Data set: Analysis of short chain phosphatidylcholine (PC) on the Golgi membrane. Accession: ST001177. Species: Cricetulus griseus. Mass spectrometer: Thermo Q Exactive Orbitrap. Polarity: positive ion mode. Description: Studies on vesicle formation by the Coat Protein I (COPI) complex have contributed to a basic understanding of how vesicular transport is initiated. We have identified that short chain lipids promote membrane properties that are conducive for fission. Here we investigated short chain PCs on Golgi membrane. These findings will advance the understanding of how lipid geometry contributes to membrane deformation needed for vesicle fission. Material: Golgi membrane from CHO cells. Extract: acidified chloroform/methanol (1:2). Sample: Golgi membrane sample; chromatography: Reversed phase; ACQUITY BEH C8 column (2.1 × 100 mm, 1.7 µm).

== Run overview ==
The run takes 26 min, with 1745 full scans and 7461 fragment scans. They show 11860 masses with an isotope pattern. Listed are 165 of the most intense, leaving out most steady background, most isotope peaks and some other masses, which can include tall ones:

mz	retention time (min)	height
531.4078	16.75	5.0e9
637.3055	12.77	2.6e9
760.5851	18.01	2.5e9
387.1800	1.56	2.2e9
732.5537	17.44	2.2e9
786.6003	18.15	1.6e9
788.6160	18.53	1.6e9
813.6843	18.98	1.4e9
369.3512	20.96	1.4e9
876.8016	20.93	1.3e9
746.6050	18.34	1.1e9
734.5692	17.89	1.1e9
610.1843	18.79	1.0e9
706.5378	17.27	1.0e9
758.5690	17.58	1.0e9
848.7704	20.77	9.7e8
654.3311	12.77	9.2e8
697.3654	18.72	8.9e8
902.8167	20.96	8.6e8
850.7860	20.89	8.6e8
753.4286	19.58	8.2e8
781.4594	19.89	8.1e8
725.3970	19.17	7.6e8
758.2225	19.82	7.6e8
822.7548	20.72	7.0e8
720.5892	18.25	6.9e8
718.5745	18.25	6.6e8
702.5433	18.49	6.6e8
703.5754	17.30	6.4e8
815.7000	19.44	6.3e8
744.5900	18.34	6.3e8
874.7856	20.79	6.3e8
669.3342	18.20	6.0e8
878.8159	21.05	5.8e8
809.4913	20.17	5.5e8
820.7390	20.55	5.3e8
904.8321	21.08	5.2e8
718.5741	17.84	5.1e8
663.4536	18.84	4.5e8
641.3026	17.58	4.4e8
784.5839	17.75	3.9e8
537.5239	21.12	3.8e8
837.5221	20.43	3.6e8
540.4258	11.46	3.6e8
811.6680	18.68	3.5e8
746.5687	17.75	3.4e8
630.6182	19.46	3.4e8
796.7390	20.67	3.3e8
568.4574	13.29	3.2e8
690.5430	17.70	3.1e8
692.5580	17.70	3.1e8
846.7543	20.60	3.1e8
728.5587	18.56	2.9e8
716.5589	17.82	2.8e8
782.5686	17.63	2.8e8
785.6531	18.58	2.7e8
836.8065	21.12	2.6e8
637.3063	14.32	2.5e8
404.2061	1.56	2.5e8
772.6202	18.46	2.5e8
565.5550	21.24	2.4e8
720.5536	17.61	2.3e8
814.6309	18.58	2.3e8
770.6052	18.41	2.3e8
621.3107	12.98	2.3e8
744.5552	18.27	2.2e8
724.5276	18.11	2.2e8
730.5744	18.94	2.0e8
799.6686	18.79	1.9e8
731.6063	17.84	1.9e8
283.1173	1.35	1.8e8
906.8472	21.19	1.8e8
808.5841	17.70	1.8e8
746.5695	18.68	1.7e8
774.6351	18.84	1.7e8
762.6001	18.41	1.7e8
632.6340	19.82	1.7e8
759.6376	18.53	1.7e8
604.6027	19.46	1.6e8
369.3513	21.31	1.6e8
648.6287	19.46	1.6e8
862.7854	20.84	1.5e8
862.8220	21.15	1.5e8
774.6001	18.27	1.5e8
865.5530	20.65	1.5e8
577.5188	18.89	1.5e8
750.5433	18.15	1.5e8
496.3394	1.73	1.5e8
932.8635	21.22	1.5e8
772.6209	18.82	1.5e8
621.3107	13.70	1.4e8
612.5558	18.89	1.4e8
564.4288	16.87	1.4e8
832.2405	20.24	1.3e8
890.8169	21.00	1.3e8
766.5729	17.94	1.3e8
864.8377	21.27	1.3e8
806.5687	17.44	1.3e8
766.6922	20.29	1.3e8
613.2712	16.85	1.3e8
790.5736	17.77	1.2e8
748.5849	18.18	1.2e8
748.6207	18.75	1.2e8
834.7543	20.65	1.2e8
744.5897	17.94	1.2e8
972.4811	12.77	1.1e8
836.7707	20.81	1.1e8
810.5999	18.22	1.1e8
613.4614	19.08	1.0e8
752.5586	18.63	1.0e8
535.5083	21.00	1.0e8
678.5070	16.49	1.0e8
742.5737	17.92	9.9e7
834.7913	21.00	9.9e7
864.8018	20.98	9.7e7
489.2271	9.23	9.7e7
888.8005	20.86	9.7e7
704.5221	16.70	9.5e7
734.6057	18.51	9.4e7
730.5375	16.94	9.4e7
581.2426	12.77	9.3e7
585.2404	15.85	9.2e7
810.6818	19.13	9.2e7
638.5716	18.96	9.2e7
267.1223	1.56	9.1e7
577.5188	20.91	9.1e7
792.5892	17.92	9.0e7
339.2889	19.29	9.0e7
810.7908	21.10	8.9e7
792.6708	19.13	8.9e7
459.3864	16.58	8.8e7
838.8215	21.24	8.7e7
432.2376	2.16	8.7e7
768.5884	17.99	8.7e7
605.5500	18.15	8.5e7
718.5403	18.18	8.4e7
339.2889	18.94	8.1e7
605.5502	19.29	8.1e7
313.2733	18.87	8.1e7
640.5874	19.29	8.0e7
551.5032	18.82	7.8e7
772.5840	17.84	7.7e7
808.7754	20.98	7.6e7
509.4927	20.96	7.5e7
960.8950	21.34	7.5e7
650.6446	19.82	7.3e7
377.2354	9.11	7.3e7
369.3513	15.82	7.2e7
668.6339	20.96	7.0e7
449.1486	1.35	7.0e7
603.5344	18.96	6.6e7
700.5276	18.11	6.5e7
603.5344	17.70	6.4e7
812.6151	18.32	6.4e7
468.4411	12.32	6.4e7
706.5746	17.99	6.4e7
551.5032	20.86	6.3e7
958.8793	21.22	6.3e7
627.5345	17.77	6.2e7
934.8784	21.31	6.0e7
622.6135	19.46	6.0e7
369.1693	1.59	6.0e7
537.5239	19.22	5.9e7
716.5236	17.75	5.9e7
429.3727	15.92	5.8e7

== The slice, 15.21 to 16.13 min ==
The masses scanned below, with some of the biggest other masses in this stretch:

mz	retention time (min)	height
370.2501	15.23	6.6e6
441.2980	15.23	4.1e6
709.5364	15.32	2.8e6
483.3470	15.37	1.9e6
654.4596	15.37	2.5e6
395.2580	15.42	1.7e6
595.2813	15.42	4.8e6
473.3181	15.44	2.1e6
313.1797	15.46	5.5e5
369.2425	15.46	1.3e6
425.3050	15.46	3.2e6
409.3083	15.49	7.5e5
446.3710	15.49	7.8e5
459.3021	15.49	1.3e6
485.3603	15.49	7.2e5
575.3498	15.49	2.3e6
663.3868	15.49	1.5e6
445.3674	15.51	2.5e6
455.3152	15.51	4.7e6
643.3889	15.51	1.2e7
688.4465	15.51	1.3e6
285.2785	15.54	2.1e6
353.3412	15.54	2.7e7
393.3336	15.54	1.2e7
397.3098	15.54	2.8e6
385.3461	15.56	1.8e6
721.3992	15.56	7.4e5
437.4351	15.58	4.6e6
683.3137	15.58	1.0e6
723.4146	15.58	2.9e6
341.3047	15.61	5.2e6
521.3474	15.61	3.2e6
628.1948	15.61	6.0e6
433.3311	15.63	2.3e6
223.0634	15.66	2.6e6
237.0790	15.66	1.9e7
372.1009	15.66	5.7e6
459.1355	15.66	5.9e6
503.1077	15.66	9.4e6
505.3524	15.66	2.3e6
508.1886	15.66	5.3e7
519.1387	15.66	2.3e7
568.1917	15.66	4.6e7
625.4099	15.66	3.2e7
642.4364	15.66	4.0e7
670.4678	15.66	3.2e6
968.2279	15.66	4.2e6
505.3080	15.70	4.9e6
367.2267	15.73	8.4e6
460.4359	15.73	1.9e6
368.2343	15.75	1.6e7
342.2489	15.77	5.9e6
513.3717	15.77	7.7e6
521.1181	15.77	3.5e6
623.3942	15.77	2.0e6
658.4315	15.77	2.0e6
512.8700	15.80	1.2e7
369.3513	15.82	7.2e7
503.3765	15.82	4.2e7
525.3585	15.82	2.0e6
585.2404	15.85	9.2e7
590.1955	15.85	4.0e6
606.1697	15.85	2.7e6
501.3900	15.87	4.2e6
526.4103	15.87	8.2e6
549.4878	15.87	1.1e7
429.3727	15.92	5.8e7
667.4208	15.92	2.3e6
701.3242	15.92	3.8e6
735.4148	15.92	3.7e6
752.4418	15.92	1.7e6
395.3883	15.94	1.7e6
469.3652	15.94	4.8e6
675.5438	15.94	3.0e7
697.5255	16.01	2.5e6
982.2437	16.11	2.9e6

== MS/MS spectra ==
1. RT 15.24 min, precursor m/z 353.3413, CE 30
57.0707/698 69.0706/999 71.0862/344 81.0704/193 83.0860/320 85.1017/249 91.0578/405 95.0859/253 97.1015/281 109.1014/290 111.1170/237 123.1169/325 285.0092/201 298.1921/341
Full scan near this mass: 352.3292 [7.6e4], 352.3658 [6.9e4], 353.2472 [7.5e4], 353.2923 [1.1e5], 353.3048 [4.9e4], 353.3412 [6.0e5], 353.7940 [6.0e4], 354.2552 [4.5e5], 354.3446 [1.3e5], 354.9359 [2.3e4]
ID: Ion formula C23H45O2+; adduct and structure open. Estimated probability 0.99.
Annotated peaks:
111.1170 = C8H15+
109.1014 = C8H13+
97.1015 = C7H13+
95.0859 = C7H11+
85.1017 = C6H13+
83.0860 = C6H11+
81.0704 = C6H9+
71.0862 = C5H11+
69.0706 = C5H9+
57.0707 = C4H9+

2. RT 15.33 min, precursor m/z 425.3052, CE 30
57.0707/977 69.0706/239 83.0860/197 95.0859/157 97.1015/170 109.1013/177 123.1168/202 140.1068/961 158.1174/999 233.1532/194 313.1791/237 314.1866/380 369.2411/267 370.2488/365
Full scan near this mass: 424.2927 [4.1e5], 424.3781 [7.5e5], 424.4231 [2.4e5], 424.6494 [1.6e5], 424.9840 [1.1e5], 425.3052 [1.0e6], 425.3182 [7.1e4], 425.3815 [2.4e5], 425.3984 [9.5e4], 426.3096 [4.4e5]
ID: Tentative composition C28H41O3+. This scan alone may not settle the call.

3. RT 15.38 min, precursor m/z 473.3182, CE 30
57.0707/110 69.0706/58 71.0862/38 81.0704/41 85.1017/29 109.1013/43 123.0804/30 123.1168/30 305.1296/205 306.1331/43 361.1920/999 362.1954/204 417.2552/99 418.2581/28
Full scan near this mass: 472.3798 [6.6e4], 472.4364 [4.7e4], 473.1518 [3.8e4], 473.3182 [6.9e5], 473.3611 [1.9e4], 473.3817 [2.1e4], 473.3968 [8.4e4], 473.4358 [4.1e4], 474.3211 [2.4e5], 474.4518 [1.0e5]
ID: C29H46O3P+; most likely C29H45O3P as [M+H]+. No structure assigned. Estimated probability 0.89. Class: Benzene and substituted derivatives.
Annotated peaks:
417.2552 = C25H38O3P+
361.1920 = C21H30O3P+
305.1296 = C17H22O3P+
109.1013 = C8H13+
81.0704 = C6H9+
69.0706 = C5H9+
57.0707 = C4H9+
Chance of each structure for C29H45O3P [M+H]+:
bis(2,4-ditert-butylphenyl) methyl phosphite, COP(Oc1ccc(C(C)(C)C)cc1C(C)(C)C)Oc1ccc(C(C)(C)C)cc1C(C)(C)C: 29%
CC(C)(C)c1ccc(OP(C)(=O)Oc2ccc(C(C)(C)C)cc2C(C)(C)C)c(C(C)(C)C)c1: 9%
Cc1cc(C(C)(C)C)c(OP(O)Oc2ccc(C(C)(C)C)cc2C(C)(C)C)c(C(C)(C)C)c1: 4%
something else: 58%

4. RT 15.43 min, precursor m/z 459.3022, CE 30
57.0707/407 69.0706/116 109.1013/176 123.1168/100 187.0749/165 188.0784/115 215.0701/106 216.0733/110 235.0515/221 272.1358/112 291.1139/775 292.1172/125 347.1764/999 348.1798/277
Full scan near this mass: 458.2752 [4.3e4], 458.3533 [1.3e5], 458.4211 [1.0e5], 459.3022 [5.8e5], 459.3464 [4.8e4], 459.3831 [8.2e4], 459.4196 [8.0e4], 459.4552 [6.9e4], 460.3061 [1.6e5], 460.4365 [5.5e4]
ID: By mass alone: 109.1013 C8H13+, 69.0706 C5H9+. No confident formula. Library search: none.

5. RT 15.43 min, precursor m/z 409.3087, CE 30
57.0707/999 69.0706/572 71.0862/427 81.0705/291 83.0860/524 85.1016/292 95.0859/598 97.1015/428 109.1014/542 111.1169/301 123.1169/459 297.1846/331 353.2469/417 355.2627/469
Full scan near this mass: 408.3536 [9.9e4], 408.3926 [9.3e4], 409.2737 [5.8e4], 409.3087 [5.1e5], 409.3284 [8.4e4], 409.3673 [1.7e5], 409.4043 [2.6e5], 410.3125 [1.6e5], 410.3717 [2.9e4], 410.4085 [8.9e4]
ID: Losses from the precursor: C4H8 to 353.2469. By mass alone: 111.1169 C8H15+, 109.1014 C8H13+, 97.1015 C7H13+, 95.0859 C7H11+, 85.1016 C6H13+, 83.0860 C6H11+, 81.0705 C6H9+, 71.0862 C5H11+, 69.0706 C5H9+. No confident formula. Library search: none. The spectrum may be mixed.

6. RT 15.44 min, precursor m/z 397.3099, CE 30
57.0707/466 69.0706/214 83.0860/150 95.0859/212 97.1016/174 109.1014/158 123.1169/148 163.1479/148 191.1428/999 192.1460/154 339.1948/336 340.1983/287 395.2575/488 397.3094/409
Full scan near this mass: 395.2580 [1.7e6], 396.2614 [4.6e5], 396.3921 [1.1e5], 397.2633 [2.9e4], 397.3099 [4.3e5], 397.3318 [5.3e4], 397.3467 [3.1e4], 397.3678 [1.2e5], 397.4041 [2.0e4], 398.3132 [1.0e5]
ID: Tentative composition C27H41O2+. This spectrum alone may not be enough to confirm it. Estimated probability 0.68.
Annotated peaks:
397.3094 = C27H41O2+ precursor
191.1428 = C13H19O+
163.1479 = C12H19+
109.1014 = C8H13+
97.1016 = C7H13+
95.0859 = C7H11+
83.0860 = C6H11+
69.0706 = C5H9+
57.0707 = C4H9+

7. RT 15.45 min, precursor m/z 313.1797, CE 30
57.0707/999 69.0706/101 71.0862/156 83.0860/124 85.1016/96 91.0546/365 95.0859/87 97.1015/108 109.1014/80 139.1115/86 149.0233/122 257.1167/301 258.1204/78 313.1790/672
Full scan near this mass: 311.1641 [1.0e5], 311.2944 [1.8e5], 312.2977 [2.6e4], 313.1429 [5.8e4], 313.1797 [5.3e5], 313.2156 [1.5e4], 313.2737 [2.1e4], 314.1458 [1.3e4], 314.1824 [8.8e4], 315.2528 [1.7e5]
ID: Tentative composition C20H25O3+. Estimated probability 0.60.
Annotated peaks:
313.1790 = C20H25O3+ precursor
149.0233 = C8H5O3+
139.1115 = C9H15O+
109.1014 = C8H13+
97.1015 = C7H13+
95.0859 = C7H11+
91.0546 = C7H7+
85.1016 = C6H13+
83.0860 = C6H11+
71.0862 = C5H11+
69.0706 = C5H9+
57.0707 = C4H9+
Chance of each structure for C20H24O3 [M+H]+:
CC(C)(C)c1cc(C=C2C(=O)C=CC2=O)cc(C(C)(C)C)c1O: 14%
CC(C)(C)c1cc(C2=CC(=O)C=CC2=O)cc(C(C)(C)C)c1O: 9%
something else: 77%

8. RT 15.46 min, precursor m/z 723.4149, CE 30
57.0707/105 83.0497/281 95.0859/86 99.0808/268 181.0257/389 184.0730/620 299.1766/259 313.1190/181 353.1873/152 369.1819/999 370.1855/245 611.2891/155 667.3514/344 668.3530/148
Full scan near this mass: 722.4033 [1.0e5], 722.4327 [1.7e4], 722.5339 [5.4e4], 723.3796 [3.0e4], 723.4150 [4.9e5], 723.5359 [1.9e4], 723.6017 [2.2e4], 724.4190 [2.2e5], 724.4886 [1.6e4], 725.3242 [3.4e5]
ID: By mass alone: 99.0808 C6H11O+, 95.0859 C7H11+, 83.0497 C5H7O+. No confident formula. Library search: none.

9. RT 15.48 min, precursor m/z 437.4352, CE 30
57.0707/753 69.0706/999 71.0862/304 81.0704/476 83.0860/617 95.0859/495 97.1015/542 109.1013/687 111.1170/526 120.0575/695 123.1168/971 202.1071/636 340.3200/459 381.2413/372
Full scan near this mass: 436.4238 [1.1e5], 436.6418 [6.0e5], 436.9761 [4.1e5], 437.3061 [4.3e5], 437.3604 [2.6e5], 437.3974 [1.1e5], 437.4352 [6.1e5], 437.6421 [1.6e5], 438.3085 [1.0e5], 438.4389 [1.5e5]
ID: By mass alone: 111.1170 C8H15+, 109.1013 C8H13+, 97.1015 C7H13+, 95.0859 C7H11+, 83.0860 C6H11+, 81.0704 C6H9+, 71.0862 C5H11+, 69.0706 C5H9+. No confident formula. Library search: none. The spectrum may be mixed.

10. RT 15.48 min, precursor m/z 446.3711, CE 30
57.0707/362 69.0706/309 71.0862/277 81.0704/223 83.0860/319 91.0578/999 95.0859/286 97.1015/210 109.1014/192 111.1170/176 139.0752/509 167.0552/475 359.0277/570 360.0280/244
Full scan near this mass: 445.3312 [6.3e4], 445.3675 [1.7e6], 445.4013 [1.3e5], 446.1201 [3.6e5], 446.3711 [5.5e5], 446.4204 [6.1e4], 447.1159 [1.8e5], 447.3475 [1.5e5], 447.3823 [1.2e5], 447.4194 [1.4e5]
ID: By mass alone: 111.1170 C8H15+, 109.1014 C8H13+, 97.1015 C7H13+, 95.0859 C7H11+, 83.0860 C6H11+, 81.0704 C6H9+, 71.0862 C5H11+, 69.0706 C5H9+. No confident formula. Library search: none. The spectrum may be mixed.

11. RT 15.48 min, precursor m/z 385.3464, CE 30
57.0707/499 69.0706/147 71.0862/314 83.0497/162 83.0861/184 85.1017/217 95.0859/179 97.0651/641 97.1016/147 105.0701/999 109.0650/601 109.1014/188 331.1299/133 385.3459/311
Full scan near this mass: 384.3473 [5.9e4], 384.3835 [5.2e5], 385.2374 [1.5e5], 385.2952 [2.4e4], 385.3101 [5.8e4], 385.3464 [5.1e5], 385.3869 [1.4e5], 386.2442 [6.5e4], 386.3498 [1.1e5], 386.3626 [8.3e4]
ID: Ion formula C27H45O+; adduct and structure open. Estimated probability 0.94.
Annotated peaks:
385.3459 = C27H45O+ precursor
109.1014 = C8H13+
109.0650 = C7H9O+
105.0701 = C8H9+
97.1016 = C7H13+
97.0651 = C6H9O+
95.0859 = C7H11+
85.1017 = C6H13+
83.0861 = C6H11+
83.0497 = C5H7O+
71.0862 = C5H11+
69.0706 = C5H9+
57.0707 = C4H9+

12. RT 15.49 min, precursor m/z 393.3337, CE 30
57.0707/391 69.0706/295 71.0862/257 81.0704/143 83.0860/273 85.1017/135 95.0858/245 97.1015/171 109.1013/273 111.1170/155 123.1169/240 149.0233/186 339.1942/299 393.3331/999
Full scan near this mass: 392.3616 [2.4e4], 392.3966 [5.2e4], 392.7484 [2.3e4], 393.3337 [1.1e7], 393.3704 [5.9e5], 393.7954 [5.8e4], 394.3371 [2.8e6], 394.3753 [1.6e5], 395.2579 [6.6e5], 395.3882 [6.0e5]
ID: By mass alone: 111.1170 C8H15+, 109.1013 C8H13+, 97.1015 C7H13+, 95.0858 C7H11+, 85.1017 C6H13+, 83.0860 C6H11+, 81.0704 C6H9+, 71.0862 C5H11+, 69.0706 C5H9+. No confident formula. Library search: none.

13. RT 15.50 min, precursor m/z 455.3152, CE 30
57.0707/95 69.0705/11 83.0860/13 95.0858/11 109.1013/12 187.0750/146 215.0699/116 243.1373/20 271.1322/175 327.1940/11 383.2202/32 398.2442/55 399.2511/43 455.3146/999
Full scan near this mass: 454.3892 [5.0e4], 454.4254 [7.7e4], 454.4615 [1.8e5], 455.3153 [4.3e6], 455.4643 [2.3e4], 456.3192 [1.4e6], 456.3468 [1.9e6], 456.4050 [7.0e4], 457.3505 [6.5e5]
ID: By mass alone: 109.1013 C8H13+, 95.0858 C7H11+, 83.0860 C6H11+, 69.0705 C5H9+. No confident formula. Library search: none.

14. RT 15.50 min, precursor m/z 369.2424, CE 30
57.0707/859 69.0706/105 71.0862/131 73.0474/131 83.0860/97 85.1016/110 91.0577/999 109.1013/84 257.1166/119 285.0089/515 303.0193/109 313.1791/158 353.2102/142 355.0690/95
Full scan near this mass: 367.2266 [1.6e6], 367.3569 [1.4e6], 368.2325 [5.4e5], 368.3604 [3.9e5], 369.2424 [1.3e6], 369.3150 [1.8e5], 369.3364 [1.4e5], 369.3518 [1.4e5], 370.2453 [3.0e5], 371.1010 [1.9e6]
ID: Tentative composition C24H33O3+. May be an in-source fragment.

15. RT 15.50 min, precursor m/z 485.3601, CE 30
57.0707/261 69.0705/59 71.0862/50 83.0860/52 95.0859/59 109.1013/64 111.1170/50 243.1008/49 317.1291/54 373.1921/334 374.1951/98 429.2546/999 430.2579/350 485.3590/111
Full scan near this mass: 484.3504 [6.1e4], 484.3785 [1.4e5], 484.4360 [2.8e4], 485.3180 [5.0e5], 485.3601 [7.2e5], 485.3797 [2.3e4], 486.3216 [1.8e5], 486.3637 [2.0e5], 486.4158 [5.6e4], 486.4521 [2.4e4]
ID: By mass alone: 111.1170 C8H15+, 109.1013 C8H13+, 95.0859 C7H11+, 83.0860 C6H11+, 71.0862 C5H11+, 69.0705 C5H9+. No confident formula. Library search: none.

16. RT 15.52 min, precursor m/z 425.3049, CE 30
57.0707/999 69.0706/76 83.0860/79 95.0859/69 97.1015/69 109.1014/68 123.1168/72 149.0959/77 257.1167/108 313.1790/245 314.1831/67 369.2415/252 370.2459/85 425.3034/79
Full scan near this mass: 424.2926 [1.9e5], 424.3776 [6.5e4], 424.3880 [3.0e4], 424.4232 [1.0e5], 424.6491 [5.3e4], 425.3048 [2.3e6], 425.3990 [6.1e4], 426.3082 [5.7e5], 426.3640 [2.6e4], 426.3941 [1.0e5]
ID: C28H41O3+; most likely C28H40O3 as [M+H]+. No structure assigned. Estimated probability 0.78.
Annotated peaks:
425.3034 = C28H41O3+ precursor
257.1167 = C16H17O3+
149.0959 = C10H13O+
109.1014 = C8H13+
97.1015 = C7H13+
95.0859 = C7H11+
83.0860 = C6H11+
69.0706 = C5H9+
57.0707 = C4H9+

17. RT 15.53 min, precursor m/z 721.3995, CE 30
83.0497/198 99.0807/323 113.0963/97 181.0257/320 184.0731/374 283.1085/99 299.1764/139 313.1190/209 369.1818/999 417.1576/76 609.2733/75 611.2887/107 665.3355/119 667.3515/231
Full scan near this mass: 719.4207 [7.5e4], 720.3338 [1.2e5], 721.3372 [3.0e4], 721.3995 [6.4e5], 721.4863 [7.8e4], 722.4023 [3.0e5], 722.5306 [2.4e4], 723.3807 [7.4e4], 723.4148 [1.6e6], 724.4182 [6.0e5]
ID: By mass alone: 113.0963 C7H13O+, 99.0807 C6H11O+, 83.0497 C5H7O+. No confident formula. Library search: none.

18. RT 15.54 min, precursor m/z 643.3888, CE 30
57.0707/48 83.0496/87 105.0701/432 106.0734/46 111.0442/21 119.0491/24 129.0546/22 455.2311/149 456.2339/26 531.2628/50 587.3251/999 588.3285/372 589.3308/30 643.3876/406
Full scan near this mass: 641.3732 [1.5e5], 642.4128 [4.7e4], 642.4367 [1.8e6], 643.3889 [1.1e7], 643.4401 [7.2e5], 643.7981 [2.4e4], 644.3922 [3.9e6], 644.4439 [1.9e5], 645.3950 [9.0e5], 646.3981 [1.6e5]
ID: By mass alone: 105.0701 C8H9+, 83.0496 C5H7O+. No confident formula. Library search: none.

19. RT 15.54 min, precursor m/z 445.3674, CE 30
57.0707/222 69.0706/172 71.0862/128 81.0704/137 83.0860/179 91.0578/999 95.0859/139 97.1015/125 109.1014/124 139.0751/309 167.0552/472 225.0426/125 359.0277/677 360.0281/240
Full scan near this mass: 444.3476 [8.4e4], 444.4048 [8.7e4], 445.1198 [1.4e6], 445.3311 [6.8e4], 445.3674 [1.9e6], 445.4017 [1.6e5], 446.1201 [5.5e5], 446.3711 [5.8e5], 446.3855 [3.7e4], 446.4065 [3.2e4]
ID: Tentative composition C29H49O3+. This spectrum alone may not be enough to confirm it. Some main peaks are unassigned, so the spectrum may be mixed. The spectrum may be mixed.

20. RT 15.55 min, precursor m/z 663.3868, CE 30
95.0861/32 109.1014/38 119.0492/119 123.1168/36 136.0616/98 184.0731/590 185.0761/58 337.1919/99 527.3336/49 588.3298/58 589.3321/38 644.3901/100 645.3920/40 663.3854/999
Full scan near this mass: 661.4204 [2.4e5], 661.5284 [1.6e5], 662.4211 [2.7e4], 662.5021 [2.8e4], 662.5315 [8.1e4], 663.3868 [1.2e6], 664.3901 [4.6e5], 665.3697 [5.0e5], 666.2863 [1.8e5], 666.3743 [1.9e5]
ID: By mass alone: 109.1014 C8H13+, 95.0861 C7H11+. No confident formula. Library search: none.

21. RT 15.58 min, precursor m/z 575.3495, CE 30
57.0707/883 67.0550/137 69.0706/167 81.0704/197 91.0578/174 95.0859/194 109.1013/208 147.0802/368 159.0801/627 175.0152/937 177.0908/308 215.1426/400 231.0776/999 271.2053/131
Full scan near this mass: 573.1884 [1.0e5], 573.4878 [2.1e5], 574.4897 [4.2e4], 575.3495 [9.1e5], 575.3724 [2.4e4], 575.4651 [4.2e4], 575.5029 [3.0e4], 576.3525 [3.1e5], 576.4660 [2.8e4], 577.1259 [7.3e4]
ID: By mass alone: 109.1013 C8H13+, 95.0859 C7H11+, 81.0704 C6H9+, 69.0706 C5H9+, 67.0550 C5H7+. No confident formula. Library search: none.

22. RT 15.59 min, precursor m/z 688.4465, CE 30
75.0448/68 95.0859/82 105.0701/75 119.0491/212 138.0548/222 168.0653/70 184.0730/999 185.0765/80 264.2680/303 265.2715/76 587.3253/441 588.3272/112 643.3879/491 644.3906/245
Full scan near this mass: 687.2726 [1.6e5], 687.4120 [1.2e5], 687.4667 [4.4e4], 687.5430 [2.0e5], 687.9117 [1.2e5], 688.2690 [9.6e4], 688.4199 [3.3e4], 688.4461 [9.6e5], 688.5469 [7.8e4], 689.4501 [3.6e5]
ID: By mass alone: 138.0548 C7H8NO2+, 105.0701 C8H9+, 95.0859 C7H11+, 75.0448 C3H7O2+. No confident formula. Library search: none.

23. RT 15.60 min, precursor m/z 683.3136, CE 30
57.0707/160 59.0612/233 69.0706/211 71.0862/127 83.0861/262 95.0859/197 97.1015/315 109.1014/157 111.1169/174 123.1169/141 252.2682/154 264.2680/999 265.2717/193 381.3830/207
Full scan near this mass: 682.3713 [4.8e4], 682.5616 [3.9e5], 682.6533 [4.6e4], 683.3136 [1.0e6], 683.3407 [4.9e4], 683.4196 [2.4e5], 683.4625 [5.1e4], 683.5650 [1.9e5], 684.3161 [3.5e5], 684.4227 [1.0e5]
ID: By mass alone: 111.1169 C8H15+, 109.1014 C8H13+, 97.1015 C7H13+, 95.0859 C7H11+, 83.0861 C6H11+, 71.0862 C5H11+, 69.0706 C5H9+. No confident formula. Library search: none.

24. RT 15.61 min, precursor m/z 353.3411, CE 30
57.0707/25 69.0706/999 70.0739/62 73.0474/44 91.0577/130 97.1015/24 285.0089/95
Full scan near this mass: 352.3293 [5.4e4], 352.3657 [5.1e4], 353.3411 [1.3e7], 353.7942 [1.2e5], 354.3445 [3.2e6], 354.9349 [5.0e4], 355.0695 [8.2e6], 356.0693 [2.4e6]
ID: Ion formula C23H45O2+; adduct and structure open. Estimated probability 0.99.
Annotated peaks:
69.0706 = C5H9+

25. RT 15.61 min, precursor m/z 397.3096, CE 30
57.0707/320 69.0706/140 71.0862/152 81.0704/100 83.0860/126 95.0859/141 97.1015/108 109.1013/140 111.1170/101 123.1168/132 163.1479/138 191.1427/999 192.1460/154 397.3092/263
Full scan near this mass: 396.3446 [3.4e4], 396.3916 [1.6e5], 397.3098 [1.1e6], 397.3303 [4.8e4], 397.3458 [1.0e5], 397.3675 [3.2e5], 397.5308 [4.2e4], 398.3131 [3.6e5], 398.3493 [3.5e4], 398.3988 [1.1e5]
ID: Tentative composition C27H41O2+. This spectrum alone may not be enough to confirm it. Estimated probability 0.57.
Annotated peaks:
397.3092 = C27H41O2+ precursor
191.1427 = C13H19O+
163.1479 = C12H19+
111.1170 = C8H15+
109.1013 = C8H13+
97.1015 = C7H13+
95.0859 = C7H11+
83.0860 = C6H11+
81.0704 = C6H9+
71.0862 = C5H11+
69.0706 = C5H9+
57.0707 = C4H9+

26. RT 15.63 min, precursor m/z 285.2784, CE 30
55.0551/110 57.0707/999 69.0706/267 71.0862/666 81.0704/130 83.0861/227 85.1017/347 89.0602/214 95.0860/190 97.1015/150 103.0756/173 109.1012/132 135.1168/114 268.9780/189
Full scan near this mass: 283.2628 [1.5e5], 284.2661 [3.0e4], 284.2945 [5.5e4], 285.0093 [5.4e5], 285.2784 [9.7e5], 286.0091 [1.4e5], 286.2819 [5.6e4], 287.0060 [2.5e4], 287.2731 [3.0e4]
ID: [M+H]+ of C18H36O2; a weak lead is stearic acid, CCCCCCCCCCCCCCCCCC(=O)O or something close to it. Estimated probability 0.51. Class: Fatty Acyls.
Annotated peaks:
135.1168 = C10H15+
109.1012 = C8H13+
103.0756 = C5H11O2+
97.1015 = C7H13+
95.0860 = C7H11+
85.1017 = C6H13+
83.0861 = C6H11+
81.0704 = C6H9+
71.0862 = C5H11+
69.0706 = C5H9+
57.0707 = C4H9+
55.0551 = C4H7+

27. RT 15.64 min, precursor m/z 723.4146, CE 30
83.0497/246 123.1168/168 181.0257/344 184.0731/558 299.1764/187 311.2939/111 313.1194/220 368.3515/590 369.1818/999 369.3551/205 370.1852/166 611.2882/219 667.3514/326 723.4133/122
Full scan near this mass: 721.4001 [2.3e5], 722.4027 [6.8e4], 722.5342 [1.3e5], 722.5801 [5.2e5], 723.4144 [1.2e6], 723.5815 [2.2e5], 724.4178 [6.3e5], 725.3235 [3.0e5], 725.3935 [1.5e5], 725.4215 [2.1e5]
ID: By mass alone: 83.0497 C5H7O+. No confident formula. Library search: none.

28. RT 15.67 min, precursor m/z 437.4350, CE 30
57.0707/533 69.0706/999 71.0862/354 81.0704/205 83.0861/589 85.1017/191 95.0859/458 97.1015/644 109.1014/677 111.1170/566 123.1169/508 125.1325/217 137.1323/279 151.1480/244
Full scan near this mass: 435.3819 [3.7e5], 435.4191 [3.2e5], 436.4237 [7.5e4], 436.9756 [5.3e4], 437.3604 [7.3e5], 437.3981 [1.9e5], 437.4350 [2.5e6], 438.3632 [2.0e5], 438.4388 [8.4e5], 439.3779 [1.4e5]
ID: Ion formula C29H57O2+; adduct and structure open. Estimated probability 0.98.
Annotated peaks:
151.1480 = C11H19+
137.1323 = C10H17+
125.1325 = C9H17+
111.1170 = C8H15+
109.1014 = C8H13+
97.1015 = C7H13+
95.0859 = C7H11+
85.1017 = C6H13+
83.0861 = C6H11+
81.0704 = C6H9+
71.0862 = C5H11+
69.0706 = C5H9+
57.0707 = C4H9+

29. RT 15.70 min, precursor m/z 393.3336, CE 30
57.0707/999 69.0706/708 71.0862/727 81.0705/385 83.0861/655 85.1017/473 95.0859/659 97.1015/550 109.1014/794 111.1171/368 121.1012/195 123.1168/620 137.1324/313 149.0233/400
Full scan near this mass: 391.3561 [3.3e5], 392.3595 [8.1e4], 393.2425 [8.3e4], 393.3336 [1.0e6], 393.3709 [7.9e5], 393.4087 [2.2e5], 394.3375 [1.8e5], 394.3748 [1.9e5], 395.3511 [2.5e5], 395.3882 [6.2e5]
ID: By mass alone: 137.1324 C10H17+, 121.1012 C9H13+, 111.1171 C8H15+, 109.1014 C8H13+, 97.1015 C7H13+, 95.0859 C7H11+, 85.1017 C6H13+, 83.0861 C6H11+, 81.0705 C6H9+, 71.0862 C5H11+, 69.0706 C5H9+. No confident formula. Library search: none. The spectrum may be mixed.

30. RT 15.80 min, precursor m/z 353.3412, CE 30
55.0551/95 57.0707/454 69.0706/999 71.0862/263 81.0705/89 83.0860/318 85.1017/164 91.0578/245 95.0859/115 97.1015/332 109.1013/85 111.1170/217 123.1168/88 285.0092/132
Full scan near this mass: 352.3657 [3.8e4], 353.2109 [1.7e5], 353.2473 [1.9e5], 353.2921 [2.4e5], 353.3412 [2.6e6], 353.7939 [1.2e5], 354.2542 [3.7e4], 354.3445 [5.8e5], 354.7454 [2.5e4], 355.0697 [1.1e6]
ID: Probably FA 23:1, C23H44O2, as [M+H]+. Estimated probability 0.79.
Annotated peaks:
111.1170 = C8H15+
109.1013 = C8H13+
97.1015 = C7H13+
95.0859 = C7H11+
85.1017 = C6H13+
83.0860 = C6H11+
81.0705 = C6H9+
71.0862 = C5H11+
69.0706 = C5H9+
57.0707 = C4H9+
55.0551 = C4H7+

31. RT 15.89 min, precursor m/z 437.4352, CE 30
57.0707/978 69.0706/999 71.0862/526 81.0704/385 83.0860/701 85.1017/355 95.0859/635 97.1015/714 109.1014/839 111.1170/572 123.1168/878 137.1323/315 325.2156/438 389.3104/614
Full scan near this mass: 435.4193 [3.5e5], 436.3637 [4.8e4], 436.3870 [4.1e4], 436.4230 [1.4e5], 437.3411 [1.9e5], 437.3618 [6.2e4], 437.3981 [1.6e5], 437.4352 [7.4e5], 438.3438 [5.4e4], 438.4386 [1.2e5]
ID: Ion formula C29H57O2+; adduct and structure open. Estimated probability 0.98.
Annotated peaks:
137.1323 = C10H17+
111.1170 = C8H15+
109.1014 = C8H13+
97.1015 = C7H13+
95.0859 = C7H11+
85.1017 = C6H13+
83.0860 = C6H11+
81.0704 = C6H9+
71.0862 = C5H11+
69.0706 = C5H9+
57.0707 = C4H9+

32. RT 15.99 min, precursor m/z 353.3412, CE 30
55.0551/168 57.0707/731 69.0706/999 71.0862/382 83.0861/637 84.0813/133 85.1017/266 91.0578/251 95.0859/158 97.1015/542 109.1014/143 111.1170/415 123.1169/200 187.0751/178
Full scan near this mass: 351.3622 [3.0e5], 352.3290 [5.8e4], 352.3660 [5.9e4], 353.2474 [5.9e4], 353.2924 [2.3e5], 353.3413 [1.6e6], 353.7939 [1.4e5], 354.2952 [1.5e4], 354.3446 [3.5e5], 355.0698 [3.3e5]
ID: By mass alone: 111.1170 C8H15+, 109.1014 C8H13+, 97.1015 C7H13+, 95.0859 C7H11+, 85.1017 C6H13+, 84.0813 C5H10N+, 83.0861 C6H11+, 71.0862 C5H11+, 69.0706 C5H9+. No confident formula. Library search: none.

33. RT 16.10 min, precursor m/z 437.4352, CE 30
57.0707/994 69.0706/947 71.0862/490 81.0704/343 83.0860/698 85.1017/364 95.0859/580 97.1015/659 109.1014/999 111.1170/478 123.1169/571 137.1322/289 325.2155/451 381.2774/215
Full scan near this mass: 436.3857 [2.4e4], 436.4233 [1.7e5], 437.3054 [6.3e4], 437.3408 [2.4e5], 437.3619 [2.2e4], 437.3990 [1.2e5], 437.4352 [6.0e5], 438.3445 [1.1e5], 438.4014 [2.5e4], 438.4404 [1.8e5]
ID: Ion formula C29H57O2+; adduct and structure open. Estimated probability 0.98.
Annotated peaks:
137.1322 = C10H17+
111.1170 = C8H15+
109.1014 = C8H13+
97.1015 = C7H13+
95.0859 = C7H11+
85.1017 = C6H13+
83.0860 = C6H11+
81.0704 = C6H9+
71.0862 = C5H11+
69.0706 = C5H9+
57.0707 = C4H9+

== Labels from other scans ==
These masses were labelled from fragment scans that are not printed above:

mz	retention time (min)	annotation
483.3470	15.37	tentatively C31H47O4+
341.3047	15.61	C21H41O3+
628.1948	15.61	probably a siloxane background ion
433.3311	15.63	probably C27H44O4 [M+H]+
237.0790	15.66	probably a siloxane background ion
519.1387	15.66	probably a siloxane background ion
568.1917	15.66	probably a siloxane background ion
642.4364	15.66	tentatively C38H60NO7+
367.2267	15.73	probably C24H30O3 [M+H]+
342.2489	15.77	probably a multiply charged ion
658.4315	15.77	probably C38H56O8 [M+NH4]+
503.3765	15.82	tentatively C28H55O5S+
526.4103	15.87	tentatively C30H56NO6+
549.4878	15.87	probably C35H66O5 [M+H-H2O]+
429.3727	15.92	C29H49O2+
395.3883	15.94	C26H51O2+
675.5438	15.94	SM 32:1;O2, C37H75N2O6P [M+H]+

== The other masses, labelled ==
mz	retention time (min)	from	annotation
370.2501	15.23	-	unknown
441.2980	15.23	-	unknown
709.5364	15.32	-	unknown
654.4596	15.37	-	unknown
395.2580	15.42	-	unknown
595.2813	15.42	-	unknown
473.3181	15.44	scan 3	probably C29H45O3P [M+H]+
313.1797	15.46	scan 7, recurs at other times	tentatively C20H25O3+ (perhaps background, or a peak's tail)
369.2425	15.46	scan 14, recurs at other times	tentatively C24H33O3+ (perhaps background, or a peak's tail)
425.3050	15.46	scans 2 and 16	probably C28H40O3 [M+H]+
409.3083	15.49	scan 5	unknown
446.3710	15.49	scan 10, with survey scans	probably an isotope peak of 445.3674
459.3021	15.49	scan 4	unknown
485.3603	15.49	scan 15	unknown
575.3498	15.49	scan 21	unknown
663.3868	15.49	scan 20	unknown
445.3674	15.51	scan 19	tentatively C29H49O3+ (the spectrum may be mixed)
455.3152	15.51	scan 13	unknown
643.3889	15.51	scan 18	unknown
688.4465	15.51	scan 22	unknown
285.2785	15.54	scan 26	tentatively stearic acid or an isomer, C18H36O2 [M+H]+
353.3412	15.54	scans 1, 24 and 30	likely FA 23:1, C23H44O2 [M+H]+
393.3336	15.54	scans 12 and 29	unknown
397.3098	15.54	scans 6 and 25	tentatively C27H41O2+
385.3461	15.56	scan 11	C27H45O+
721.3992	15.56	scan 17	unknown
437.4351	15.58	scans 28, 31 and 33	C29H57O2+
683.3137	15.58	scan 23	unknown
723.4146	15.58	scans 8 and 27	unknown
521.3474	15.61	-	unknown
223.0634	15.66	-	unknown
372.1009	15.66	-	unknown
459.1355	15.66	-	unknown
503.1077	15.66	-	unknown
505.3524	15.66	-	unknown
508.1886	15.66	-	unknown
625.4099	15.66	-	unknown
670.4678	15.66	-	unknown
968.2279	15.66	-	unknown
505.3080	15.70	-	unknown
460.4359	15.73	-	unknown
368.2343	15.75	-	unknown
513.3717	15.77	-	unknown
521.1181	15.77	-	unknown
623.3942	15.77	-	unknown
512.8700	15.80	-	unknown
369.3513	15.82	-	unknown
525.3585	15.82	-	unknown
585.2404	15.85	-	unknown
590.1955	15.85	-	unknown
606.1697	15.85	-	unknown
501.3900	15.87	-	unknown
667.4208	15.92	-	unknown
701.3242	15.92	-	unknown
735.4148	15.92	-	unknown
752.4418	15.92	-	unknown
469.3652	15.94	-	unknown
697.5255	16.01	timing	probably [M+Na]+ of the molecule that gives 675.5438 (SM 32:1;O2)
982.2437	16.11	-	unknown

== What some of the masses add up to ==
- At 15.94 min, 2 masses probably come from one molecule, SM 32:1;O2 (C37H75N2O6P): 675.5438 [M+H]+ and 697.5255 [M+Na]+.